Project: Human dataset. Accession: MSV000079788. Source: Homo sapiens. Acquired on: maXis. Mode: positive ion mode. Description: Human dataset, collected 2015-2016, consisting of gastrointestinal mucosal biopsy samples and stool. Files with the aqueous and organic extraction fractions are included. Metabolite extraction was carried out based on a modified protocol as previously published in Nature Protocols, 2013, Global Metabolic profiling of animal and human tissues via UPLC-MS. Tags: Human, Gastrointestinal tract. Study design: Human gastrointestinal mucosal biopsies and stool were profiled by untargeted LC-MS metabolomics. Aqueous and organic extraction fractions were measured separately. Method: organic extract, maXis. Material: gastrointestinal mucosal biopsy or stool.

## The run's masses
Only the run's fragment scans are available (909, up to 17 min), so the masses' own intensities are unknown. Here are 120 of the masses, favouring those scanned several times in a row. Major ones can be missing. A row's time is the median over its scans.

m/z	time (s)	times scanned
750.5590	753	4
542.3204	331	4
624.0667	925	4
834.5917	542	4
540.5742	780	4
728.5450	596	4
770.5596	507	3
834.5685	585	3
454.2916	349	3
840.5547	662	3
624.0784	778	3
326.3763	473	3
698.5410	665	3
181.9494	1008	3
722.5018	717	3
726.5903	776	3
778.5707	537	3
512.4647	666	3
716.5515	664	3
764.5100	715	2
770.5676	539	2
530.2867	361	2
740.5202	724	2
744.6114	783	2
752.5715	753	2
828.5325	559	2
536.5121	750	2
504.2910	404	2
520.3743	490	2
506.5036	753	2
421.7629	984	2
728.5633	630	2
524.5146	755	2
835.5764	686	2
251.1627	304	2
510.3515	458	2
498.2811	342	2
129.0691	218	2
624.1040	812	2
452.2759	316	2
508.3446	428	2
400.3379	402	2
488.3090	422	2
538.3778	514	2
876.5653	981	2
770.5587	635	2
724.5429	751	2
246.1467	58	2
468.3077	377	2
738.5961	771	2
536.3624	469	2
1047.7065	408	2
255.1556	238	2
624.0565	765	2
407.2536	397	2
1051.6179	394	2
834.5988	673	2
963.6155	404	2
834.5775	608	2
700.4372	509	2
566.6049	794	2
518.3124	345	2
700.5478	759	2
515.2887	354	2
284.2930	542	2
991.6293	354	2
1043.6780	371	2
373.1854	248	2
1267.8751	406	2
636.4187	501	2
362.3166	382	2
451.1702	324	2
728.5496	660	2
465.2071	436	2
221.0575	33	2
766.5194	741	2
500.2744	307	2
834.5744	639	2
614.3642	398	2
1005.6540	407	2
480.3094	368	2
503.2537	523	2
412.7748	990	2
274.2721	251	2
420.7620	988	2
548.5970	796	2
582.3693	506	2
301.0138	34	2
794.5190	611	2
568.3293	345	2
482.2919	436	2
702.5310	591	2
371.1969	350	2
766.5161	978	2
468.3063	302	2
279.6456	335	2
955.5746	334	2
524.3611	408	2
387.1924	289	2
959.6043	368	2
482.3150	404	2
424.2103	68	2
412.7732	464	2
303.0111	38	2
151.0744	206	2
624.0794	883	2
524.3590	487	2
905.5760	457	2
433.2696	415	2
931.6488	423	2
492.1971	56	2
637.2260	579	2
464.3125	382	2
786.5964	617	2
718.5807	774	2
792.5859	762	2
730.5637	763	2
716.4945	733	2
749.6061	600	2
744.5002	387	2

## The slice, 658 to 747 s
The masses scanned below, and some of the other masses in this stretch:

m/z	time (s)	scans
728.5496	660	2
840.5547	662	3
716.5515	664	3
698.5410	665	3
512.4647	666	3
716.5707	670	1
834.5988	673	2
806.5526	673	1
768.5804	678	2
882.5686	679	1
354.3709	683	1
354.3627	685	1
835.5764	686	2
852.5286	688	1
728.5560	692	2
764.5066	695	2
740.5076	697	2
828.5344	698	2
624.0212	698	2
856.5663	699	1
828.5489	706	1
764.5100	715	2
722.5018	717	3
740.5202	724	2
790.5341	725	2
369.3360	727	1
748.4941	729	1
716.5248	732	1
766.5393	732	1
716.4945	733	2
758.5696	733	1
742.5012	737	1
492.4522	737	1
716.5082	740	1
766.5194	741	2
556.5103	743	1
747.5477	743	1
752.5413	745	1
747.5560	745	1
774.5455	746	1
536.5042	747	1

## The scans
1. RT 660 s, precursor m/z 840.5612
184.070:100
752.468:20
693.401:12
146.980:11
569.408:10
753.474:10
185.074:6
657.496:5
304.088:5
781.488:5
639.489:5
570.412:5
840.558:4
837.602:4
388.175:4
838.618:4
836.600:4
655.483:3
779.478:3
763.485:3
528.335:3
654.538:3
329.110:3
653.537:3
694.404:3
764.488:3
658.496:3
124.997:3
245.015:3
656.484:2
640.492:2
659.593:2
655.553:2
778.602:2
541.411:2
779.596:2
Best ion formula, uncertain: C44H84NNaO10P+. Another ion of the same compound would help confirm this.
Annotated peaks: 781.488 C41H75NaO10P+ | 840.558 precursor

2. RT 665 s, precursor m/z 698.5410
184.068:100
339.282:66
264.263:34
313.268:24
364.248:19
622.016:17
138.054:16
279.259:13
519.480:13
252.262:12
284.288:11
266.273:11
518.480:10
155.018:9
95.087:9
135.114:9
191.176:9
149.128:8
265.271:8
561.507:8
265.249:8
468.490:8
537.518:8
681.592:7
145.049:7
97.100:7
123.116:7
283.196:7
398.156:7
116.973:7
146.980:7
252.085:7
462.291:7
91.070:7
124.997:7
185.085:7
Small ions: 123.116 C9H15+, 97.100 C7H13+.

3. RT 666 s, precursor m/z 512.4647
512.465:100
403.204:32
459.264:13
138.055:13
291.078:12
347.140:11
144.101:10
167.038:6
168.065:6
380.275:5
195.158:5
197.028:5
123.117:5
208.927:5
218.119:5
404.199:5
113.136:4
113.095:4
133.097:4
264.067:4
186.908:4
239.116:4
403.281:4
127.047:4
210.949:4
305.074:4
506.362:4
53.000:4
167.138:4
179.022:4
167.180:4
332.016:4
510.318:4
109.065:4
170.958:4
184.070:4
Small ions: 167.180 C12H23+, 123.117 C9H15+.

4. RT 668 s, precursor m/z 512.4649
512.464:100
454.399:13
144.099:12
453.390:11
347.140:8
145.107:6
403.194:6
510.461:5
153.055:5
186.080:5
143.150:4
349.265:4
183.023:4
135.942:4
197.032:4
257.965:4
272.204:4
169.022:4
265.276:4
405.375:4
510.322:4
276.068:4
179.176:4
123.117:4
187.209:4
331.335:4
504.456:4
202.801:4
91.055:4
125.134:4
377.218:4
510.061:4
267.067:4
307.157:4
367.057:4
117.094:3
Best ion formula, uncertain: C31H62NO4+.

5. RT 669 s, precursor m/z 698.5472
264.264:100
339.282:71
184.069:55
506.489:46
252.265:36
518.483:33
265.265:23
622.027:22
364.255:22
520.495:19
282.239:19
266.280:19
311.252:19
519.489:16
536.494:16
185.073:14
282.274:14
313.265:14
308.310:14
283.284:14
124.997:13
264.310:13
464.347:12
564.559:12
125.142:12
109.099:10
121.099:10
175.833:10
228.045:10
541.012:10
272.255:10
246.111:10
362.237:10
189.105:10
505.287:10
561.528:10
Best ion formula, uncertain: C40H76NO8+. This scan alone may not settle the call. Much of the strong signal is not assigned to this ion.

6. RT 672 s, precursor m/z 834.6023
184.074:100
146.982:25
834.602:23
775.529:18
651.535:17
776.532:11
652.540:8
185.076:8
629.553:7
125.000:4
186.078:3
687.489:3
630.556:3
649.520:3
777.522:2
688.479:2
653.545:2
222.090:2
Probably PC 40:6, C48H84NO8P, as [M+H]+. This scan alone may not settle the call.
Annotated peaks: 146.982 C4H4O4P+ | 775.529 C45H76O8P+ | 834.602 precursor

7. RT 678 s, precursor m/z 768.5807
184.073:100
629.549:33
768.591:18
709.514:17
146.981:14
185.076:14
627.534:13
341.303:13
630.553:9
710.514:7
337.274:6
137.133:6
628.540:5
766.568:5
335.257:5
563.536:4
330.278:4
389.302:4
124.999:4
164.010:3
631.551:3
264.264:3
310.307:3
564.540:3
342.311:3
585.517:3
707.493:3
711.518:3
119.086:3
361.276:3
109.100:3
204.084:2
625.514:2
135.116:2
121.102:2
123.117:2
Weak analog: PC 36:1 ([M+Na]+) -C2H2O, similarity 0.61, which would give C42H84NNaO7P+.

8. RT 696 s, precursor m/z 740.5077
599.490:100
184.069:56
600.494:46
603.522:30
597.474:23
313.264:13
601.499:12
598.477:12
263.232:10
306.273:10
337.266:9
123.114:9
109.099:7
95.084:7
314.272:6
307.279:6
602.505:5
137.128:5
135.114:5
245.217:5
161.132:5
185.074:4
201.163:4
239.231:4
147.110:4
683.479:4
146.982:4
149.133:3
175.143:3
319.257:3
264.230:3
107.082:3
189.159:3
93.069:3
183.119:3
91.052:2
Best ion formula, uncertain: C38H70N5O9+. This spectrum alone may not be enough to confirm it.
Annotated peaks: 95.084 C7H11+ | 161.132 C12H17+ | 201.163 C15H21+ | 263.232 C13H31N2O3+ | 306.273 C15H36N3O3+ | 313.264 C21H33N2+ | 337.266 C16H37N2O5+ | 603.522 C36H67N4O3+

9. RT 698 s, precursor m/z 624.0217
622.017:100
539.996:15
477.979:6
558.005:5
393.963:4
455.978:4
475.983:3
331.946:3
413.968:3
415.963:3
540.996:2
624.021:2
Reads as inorganic or metal-containing ion. This scan alone may not settle the call.

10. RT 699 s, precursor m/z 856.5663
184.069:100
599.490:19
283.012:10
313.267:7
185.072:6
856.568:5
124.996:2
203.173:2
Best ion formula, uncertain: C46H83NO11P+.

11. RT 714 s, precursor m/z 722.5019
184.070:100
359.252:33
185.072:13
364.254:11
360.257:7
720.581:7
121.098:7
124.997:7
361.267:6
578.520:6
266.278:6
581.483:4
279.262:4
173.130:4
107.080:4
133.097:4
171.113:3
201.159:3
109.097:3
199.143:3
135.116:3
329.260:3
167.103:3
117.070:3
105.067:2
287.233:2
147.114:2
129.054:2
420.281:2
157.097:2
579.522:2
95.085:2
Best ion formula, uncertain: C41H73NO7P+. This scan alone may not settle the call.

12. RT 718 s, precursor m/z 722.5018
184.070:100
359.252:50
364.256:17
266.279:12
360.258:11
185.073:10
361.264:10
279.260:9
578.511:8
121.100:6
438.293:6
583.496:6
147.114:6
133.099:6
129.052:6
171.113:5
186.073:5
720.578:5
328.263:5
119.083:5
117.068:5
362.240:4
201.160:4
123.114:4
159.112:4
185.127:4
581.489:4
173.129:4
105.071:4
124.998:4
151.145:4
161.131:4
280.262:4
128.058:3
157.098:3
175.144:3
Best ion formula, uncertain: C41H73NO7P+. This scan alone may not settle the call.

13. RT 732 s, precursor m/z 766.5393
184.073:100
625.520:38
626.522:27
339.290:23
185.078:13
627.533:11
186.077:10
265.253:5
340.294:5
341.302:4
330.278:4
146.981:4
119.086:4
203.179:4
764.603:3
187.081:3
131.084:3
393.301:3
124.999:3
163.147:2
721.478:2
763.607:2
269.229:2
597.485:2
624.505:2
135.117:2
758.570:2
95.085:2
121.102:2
Best ion formula, uncertain: C43H77NO8P+. This scan alone may not settle the call.
Annotated peaks: 265.253 C18H33O+ | 341.302 C21H41O3+ | 625.520 C41H69O4+ | 626.522 C37H73NO4P+ | 627.533 C41H71O4+

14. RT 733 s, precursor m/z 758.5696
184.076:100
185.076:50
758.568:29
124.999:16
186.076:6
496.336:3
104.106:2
Tentatively the lipid PC 34:2 (C42H80NO8P, [M+H]+).
Annotated peaks: 124.999 C2H6O4P+ | 758.568 precursor

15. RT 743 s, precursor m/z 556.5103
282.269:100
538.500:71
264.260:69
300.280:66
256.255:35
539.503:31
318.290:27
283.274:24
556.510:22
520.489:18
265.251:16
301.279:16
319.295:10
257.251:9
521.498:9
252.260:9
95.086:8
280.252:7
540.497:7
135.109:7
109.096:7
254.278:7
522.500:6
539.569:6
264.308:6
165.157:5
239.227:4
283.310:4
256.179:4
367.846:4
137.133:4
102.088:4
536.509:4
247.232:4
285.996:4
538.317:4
Losses from the precursor: H2O to 538.500, 2 H2O to 520.489. Small ions: 95.086 C7H11+.

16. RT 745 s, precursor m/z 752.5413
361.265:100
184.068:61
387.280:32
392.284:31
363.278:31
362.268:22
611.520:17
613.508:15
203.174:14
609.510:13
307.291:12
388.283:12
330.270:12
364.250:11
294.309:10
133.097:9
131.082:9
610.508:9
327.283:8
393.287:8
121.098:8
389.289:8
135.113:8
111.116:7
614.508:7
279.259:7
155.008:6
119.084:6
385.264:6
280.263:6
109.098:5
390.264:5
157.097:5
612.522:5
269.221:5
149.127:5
Losses from the precursor: C2H8NO4P to 611.520. Small ions: 111.116 C8H15+.

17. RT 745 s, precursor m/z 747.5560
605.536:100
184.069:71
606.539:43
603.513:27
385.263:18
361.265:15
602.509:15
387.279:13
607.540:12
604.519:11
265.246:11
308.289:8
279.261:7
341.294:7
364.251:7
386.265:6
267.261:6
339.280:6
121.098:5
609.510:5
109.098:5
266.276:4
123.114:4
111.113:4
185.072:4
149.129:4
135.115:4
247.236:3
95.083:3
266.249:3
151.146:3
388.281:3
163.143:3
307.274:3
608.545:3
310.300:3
Best ion formula, uncertain: C40H80N2O8P+.
Annotated peaks: 602.509 C38H68NO4+

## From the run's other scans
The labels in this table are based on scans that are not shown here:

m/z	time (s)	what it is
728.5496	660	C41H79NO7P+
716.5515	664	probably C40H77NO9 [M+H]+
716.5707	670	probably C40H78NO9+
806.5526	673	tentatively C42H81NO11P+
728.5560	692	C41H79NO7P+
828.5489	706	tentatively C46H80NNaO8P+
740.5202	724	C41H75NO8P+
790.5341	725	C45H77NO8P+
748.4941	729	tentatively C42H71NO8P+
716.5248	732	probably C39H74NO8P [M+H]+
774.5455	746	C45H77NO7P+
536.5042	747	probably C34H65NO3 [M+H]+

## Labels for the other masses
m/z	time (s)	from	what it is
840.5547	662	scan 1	tentatively C44H84NNaO10P+
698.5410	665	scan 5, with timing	probably [M+H-H2O]+ of the molecule that gives 716.5515 (C40H77NO9)
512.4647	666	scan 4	tentatively C31H62NO4+
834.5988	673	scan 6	likely PC 40:6, C48H84NO8P [M+H]+
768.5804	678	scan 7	no label
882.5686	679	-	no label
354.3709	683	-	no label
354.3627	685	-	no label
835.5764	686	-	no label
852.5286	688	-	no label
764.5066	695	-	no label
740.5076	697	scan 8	tentatively C38H70N5O9+
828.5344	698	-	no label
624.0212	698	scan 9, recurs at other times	probably an inorganic or metal-containing ion (perhaps background, or a peak's tail)
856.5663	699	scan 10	tentatively C46H83NO11P+
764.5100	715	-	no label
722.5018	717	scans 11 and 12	tentatively C41H73NO7P+
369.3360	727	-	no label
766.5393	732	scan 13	tentatively C43H77NO8P+
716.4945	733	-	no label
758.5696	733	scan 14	tentatively PC 34:2, C42H80NO8P [M+H]+
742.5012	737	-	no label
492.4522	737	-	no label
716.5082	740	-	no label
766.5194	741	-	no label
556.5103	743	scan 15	no label
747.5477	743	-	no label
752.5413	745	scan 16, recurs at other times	no label (perhaps background, or a peak's tail)
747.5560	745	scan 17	tentatively C40H80N2O8P+

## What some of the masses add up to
- At 664 s, 2 masses probably come from one molecule, C40H77NO9: 716.5515 [M+H]+ and 698.5410 [M+H-H2O]+.